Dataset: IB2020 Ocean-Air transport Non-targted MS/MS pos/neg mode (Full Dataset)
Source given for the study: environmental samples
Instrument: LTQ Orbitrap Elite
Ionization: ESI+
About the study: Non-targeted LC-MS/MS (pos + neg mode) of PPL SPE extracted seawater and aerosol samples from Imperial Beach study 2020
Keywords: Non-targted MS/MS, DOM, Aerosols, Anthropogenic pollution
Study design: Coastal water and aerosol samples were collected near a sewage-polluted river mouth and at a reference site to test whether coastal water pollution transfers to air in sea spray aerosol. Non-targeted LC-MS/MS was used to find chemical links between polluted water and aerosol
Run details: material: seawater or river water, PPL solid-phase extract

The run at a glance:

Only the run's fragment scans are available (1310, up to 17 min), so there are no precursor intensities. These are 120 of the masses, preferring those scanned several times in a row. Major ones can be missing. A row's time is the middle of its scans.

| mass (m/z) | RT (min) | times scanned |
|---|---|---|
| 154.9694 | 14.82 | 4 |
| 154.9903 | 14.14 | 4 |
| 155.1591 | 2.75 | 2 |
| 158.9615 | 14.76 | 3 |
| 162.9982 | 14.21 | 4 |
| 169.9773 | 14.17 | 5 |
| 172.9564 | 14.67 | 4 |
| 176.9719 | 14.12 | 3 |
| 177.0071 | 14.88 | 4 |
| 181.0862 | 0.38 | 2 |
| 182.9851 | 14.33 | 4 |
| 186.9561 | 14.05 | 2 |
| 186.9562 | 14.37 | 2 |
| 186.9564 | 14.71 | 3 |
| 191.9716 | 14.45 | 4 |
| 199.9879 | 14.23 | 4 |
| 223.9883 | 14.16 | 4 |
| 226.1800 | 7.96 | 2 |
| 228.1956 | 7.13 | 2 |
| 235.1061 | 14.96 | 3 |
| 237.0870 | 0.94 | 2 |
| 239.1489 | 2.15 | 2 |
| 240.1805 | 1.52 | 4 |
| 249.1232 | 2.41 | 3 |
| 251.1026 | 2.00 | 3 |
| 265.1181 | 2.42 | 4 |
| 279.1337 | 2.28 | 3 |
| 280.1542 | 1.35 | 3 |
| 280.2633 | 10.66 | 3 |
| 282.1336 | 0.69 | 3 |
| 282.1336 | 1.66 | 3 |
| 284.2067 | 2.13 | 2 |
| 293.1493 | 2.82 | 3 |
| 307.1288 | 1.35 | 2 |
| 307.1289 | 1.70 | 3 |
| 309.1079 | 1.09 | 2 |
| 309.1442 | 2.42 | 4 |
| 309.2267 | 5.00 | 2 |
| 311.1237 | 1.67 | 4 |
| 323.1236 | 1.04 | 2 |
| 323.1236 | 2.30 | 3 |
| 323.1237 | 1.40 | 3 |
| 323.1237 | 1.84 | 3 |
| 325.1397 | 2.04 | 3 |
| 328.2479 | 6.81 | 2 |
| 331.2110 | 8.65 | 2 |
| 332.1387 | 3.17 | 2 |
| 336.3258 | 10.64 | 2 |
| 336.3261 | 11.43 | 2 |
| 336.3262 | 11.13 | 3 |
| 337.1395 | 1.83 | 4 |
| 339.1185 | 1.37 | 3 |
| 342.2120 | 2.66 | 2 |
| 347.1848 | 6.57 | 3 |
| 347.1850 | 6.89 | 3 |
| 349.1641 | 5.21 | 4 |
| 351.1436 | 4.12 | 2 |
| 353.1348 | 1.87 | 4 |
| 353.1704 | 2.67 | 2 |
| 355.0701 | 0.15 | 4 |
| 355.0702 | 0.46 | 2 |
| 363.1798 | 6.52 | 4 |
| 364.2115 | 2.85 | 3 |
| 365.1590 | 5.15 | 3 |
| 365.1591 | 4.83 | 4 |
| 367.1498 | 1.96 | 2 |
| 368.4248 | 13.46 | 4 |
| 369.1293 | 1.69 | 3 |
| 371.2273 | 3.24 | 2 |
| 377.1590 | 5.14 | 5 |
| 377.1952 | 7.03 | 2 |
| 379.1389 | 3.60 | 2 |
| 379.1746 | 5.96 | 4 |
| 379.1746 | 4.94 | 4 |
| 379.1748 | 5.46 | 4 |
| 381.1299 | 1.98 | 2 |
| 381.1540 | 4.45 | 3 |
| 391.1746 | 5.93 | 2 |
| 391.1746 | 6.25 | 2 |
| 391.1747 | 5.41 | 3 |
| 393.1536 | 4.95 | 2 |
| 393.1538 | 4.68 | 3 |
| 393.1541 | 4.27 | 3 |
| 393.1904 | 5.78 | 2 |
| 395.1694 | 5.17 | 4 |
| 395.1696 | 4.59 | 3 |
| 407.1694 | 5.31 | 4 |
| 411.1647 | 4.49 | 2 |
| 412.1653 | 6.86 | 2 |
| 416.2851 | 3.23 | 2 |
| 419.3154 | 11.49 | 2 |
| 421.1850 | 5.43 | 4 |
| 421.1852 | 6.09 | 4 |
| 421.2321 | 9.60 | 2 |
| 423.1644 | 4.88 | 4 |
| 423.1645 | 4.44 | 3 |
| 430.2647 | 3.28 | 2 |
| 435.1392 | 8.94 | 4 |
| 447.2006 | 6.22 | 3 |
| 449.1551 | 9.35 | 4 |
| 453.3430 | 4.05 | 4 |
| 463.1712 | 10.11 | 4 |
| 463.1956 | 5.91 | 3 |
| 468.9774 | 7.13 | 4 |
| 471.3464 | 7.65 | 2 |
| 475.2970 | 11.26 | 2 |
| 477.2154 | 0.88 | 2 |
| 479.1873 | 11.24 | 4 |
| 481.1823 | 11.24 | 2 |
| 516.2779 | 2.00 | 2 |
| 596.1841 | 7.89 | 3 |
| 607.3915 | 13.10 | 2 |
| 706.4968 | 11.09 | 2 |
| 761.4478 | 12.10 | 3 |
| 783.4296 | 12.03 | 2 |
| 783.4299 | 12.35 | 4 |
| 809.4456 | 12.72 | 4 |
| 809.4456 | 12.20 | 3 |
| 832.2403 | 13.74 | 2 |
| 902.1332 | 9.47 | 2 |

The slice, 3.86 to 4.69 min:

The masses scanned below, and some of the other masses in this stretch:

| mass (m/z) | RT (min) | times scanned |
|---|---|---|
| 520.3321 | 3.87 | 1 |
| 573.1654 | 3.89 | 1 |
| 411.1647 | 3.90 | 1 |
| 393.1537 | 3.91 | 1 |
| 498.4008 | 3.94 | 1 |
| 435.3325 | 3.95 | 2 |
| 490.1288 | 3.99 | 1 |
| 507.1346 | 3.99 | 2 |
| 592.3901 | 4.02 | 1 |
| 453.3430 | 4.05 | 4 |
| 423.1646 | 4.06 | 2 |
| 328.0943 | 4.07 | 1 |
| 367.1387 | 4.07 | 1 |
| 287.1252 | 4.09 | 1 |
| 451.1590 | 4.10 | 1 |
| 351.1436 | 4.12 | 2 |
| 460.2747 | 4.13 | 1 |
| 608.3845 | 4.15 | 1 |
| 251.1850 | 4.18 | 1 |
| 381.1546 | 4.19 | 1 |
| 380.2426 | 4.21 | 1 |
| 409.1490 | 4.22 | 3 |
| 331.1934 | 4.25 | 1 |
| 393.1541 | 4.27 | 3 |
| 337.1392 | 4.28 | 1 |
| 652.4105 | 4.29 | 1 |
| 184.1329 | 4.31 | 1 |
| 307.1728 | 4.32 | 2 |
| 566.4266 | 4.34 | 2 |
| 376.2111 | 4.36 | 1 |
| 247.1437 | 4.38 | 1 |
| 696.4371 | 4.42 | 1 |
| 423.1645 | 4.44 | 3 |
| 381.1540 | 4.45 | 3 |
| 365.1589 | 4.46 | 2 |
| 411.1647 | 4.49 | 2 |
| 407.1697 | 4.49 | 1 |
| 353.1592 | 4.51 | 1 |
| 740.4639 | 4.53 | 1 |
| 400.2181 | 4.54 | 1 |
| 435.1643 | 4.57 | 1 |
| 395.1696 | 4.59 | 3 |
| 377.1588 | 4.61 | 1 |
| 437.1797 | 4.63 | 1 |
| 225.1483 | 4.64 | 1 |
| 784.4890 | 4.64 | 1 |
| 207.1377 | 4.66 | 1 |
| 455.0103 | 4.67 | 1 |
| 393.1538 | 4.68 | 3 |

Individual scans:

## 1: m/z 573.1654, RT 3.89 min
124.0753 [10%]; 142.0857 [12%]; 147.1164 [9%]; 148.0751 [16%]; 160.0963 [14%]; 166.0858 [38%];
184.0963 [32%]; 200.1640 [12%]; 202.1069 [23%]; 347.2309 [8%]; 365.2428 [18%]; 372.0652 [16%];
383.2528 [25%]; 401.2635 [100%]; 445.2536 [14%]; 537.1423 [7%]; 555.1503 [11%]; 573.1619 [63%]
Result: Low-mass fragments fit 166.0858 C9H12NO2+, 160.0963 C7H14NO3+, 147.1164 C11H15+, 142.0857 C7H12NO2+, 124.0753 C7H10NO+.

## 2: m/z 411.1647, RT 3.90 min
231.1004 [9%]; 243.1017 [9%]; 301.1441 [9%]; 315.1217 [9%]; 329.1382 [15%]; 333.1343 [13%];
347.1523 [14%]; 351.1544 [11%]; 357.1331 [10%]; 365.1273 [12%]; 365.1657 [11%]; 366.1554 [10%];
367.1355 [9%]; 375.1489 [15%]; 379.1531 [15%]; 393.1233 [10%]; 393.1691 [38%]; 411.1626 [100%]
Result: Best ion formula, uncertain: C20H27O9+.

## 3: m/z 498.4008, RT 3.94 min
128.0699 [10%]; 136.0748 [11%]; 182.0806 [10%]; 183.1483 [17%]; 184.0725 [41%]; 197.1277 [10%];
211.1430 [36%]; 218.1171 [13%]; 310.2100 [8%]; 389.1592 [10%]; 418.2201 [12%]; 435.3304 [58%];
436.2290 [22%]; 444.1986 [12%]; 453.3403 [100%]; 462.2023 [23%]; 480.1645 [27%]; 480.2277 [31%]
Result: Mass differences fit C2H7N to 453.3403. Low-mass fragments fit 136.0748 C8H10NO+, 128.0699 C6H10NO2+.

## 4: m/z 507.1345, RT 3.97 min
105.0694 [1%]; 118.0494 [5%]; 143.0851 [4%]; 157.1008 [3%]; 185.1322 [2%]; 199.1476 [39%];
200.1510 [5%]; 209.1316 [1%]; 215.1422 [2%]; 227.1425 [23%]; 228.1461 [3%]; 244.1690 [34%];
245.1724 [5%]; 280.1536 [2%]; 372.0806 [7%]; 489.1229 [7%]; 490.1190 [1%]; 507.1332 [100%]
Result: Mass differences fit H2O to 489.1229. Low-mass fragments fit 157.1008 C12H13+, 143.0851 C11H11+, 118.0494 C4H8NO3+.

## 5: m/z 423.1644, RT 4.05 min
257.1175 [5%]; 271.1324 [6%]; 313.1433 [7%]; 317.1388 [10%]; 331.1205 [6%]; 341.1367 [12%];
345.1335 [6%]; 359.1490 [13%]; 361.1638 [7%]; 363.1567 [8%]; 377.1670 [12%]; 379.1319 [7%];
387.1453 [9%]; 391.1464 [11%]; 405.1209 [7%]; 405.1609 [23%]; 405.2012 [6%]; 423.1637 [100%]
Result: Ion C21H27O9+, likely [M+H]+ of C21H26O9; structure open.

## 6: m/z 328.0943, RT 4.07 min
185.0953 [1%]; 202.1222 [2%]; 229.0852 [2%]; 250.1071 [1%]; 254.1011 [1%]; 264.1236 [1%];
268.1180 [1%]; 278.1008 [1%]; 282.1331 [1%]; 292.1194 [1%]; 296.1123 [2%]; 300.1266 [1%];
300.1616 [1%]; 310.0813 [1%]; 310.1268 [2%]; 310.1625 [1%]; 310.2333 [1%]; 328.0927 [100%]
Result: Best ion formula, uncertain: C16H19KNO4+. This ion alone may not settle the call.

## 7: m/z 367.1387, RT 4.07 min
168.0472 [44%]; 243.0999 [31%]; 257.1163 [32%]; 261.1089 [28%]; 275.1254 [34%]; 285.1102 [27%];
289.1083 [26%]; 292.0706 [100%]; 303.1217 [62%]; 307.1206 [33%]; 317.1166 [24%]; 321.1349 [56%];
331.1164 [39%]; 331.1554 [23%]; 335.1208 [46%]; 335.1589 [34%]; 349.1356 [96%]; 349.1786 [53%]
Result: Mass differences fit 2 H2O to 331.1164, CH2O2 + H2O to 303.1217.

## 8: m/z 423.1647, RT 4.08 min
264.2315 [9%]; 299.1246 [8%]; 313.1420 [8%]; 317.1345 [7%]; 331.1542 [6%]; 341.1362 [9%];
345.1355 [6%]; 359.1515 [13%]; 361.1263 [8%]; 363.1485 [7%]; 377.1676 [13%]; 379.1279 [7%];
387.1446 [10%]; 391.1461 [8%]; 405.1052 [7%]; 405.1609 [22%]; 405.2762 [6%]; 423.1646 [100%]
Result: The ion is C21H27O9+. This scan alone may not settle the call.

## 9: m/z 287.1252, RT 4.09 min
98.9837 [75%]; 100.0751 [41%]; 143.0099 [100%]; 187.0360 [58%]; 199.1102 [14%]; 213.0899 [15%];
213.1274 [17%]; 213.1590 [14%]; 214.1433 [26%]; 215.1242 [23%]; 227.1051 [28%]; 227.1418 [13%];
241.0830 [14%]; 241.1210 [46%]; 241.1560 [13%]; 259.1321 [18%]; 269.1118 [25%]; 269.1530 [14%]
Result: Mass differences fit C2H6O to 241.0830. Low-mass fragments fit 100.0751 C5H10NO+.

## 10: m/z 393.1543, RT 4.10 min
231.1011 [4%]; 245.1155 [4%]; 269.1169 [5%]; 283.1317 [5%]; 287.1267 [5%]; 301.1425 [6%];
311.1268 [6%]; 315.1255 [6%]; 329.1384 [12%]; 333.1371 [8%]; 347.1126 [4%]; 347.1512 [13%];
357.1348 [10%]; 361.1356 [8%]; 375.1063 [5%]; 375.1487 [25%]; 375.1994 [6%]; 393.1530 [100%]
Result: Ion C20H25O8+, likely [M+H]+ of C20H24O8; structure open.

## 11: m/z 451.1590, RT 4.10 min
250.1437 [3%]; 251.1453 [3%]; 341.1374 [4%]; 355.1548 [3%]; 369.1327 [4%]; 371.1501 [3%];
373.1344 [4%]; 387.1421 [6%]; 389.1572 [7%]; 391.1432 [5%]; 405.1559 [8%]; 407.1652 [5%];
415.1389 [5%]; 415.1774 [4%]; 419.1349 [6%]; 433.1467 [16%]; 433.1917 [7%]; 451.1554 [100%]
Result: Mass differences fit H2O to 433.1467, CH2O2 + H2O to 387.1421.

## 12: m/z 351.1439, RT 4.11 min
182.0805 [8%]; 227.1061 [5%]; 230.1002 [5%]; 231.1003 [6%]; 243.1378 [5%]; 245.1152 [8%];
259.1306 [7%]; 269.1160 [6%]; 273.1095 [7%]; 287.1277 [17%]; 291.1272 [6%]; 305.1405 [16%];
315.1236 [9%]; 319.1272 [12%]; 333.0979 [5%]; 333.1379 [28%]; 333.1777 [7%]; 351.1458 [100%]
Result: Mass differences fit CH2O2 + H2O to 287.1277.

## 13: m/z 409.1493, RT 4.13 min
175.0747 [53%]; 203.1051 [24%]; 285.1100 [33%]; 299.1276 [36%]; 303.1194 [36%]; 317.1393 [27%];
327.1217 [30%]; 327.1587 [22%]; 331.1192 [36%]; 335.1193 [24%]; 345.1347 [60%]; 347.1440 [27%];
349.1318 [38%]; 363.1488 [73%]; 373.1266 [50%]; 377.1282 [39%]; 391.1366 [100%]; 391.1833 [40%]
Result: Mass differences fit H2O to 391.1366, 2 H2O to 373.1266.

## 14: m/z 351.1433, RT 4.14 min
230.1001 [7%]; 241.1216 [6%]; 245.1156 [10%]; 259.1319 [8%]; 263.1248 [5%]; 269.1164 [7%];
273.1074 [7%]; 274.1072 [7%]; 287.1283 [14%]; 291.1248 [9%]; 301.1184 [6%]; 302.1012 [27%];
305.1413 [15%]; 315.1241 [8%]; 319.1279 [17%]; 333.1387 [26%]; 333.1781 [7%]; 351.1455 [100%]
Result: No confident match or formula.

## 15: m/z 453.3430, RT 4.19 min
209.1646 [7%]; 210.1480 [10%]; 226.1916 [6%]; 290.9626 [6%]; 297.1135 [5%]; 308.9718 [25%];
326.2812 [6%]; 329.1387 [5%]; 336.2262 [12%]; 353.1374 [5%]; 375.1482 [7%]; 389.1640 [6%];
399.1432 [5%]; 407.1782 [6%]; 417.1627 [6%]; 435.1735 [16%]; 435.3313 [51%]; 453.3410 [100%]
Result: Best ion formula, uncertain: C24H45N4O4+.

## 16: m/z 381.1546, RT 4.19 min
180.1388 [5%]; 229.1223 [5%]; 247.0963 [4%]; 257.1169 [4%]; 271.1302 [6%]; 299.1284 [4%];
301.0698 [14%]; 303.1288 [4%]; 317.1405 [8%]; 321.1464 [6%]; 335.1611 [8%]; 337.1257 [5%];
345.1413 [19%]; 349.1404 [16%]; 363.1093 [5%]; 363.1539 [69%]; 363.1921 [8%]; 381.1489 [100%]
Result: The ion is C19H25O8+. This scan alone may not settle the call.

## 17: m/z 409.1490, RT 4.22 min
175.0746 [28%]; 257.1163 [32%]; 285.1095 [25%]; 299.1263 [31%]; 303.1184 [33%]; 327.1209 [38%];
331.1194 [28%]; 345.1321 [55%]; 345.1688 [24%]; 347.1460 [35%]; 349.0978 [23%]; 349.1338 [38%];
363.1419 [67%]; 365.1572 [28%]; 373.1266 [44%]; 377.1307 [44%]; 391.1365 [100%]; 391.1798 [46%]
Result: Mass differences fit H2O to 391.1365, 2 H2O to 373.1266, CH2O2 to 363.1419, CH2O2 + H2O to 345.1321.

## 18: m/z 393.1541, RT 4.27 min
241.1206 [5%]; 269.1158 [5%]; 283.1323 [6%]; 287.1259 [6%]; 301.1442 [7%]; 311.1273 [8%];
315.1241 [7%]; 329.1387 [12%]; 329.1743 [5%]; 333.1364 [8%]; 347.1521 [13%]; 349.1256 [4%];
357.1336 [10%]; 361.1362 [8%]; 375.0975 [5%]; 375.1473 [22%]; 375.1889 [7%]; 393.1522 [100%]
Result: Ion C20H25O8+, likely [M+H]+ of C20H24O8; structure open.

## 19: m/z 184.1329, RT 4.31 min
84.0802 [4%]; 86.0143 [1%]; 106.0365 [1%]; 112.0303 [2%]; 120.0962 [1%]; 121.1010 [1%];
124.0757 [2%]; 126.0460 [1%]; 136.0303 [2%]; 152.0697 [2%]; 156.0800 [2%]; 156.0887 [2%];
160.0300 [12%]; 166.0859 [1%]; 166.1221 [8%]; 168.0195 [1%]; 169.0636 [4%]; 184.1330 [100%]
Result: Ion C10H18NO2+, likely [M+H]+ of C10H17NO2; structure open.

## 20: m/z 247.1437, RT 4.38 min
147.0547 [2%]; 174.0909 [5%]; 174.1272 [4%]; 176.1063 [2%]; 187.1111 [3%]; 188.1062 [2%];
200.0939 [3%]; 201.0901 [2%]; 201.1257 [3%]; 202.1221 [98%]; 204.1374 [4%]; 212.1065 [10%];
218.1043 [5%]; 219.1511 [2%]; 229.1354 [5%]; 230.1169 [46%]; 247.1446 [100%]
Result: The ion is C14H19N2O2+. Confidence 1.00.
Peak formulas, by exact mass: 174.0909 C11H12NO+; 202.1221 C13H16NO+; 212.1065 C14H14NO+; 230.1169 C14H16NO2+; 247.1446 C14H19N2O2+ (precursor)

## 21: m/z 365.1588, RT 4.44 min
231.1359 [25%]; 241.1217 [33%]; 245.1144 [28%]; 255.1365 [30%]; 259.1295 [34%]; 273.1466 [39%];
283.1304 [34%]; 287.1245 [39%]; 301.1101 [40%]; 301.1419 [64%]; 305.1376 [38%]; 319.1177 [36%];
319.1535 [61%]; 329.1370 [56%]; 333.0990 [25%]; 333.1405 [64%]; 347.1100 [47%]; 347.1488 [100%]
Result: Mass differences fit 2 H2O to 329.1370, CH2O2 to 319.1535, C2H4O2 to 305.1376, CH2O2 + H2O to 301.1419.

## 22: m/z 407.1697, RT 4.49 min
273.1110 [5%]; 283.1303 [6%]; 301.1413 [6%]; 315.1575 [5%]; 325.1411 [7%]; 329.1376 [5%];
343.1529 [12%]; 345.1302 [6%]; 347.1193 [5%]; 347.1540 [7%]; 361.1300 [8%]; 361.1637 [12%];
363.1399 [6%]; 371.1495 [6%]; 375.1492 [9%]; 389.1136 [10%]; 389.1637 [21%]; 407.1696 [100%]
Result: Best ion formula, uncertain: C21H27O8+. This scan alone may not settle the call.

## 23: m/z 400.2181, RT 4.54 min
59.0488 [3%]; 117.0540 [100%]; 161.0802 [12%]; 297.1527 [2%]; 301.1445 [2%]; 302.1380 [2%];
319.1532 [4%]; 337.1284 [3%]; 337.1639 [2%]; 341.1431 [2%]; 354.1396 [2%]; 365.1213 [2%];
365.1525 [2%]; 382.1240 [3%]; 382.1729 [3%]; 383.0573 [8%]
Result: Ion C16H34NO10+, likely [M+NH4]+ of C16H30O10; structure open. Confidence 0.82. Class: Carboxylic acids and derivatives.
Peak formulas, by exact mass: 117.0540 C5H9O3+; 161.0802 C7H13O4+
Possible structures for C16H30O10 [M+NH4]+ (probability): COC(=O)COCCOCCOCCOCCOCCOCC(=O)OC (0.48); O=C(O)CCOCCOCCOCCOCCOCCOCCC(=O)O (0.19); something else (0.33)

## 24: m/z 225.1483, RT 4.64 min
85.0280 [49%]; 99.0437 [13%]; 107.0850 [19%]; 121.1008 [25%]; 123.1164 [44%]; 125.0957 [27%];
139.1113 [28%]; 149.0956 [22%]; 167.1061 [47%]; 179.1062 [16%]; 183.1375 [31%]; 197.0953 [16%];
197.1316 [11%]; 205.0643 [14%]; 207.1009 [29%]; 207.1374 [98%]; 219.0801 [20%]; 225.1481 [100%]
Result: The ion is C13H21O3+. Confidence 1.00.
Peak formulas, by exact mass: 85.0280 C4H5O2+; 99.0437 C5H7O2+; 107.0850 C8H11+; 121.1008 C9H13+; 123.1164 C9H15+; 125.0957 C8H13O+; 139.1113 C9H15O+; 149.0956 C10H13O+; 167.1061 C10H15O2+; 179.1062 C11H15O2+; 183.1375 C11H19O2+; 207.1374 C13H19O2+; 225.1481 C13H21O3+ (precursor)

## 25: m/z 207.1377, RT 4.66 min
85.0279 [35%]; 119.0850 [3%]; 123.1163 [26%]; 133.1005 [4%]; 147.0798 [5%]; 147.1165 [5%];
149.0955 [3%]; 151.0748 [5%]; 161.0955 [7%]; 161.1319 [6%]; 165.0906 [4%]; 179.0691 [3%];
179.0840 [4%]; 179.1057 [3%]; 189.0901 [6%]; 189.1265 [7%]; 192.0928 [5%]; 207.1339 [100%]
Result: Mass differences fit H2O to 189.1265, CH2O2 to 161.1319, C2H6O to 161.0955, C4H8 to 151.0748. Candidate ion formulas, none certain: C13H19O2+, score 0.89. If C13H19O2+: fragment formulas: 189.1265 C13H17O+, 179.1057 C11H15O2+, 165.0906 C10H13O2+, 161.1319 C12H17+, 161.0955 C11H13O+, 151.0748 C9H11O2+, 149.0955 C10H13O+, 147.1165 C11H15+, 147.0798 C10H11O+, 133.1005 C10H13+, 123.1163 C9H15+, 119.0850 C9H11+, 85.0279 C4H5O2+.

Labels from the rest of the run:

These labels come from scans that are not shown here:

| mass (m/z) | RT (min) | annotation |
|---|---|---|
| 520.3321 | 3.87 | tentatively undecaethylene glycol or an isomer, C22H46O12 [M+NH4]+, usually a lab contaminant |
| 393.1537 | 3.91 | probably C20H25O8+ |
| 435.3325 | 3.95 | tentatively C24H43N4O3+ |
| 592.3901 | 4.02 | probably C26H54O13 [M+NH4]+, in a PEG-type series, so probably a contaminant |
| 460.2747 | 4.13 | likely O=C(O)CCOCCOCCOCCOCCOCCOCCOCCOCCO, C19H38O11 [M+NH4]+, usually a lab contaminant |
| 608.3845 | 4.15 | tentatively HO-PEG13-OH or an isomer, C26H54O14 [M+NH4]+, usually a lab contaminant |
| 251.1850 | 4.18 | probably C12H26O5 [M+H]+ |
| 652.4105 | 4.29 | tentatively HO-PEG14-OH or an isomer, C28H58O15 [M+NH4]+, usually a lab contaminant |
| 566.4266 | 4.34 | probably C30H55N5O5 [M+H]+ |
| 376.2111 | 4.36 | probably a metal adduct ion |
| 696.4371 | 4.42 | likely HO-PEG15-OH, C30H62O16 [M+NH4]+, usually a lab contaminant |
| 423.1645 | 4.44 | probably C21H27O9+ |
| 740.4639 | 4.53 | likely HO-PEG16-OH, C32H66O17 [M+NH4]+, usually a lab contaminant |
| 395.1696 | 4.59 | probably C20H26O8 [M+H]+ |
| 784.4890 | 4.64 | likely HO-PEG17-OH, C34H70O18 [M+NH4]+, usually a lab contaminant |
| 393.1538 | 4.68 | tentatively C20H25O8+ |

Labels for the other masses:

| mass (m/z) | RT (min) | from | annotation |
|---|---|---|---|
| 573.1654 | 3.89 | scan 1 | unknown |
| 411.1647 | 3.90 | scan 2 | tentatively C20H27O9+ |
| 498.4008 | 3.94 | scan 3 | unknown |
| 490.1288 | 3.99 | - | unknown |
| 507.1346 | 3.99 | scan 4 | unknown |
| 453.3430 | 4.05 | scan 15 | tentatively C24H45N4O4+ |
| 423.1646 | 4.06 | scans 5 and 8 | probably C21H26O9 [M+H]+ |
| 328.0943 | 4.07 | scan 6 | tentatively C16H19KNO4+ |
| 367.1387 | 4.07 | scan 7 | unknown |
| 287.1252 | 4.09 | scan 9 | unknown |
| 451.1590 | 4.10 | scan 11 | unknown |
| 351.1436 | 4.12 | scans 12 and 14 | unknown |
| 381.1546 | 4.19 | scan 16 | probably C19H25O8+ |
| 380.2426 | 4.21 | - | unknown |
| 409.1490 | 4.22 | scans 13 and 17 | unknown |
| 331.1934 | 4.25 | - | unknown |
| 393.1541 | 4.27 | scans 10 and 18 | probably C20H24O8 [M+H]+ |
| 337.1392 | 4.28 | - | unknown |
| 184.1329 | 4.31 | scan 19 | probably C10H17NO2 [M+H]+ |
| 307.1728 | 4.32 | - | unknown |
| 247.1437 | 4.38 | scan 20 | C14H19N2O2+ |
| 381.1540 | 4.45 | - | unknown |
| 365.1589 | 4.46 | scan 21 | unknown |
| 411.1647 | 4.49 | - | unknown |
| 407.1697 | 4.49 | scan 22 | tentatively C21H27O8+ |
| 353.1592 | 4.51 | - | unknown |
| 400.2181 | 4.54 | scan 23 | probably C16H30O10 [M+NH4]+ |
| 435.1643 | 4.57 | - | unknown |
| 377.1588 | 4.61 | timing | probably [M+H-H2O]+ of the molecule that gives 395.1696 (C20H26O8) |
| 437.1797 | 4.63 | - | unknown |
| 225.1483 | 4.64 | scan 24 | C13H21O3+ |
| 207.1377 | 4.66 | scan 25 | unknown |
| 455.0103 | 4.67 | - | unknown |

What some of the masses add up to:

- At 4.59 min, 2 masses probably come from one molecule, C20H26O8: 395.1696 [M+H]+ and 377.1588 [M+H-H2O]+.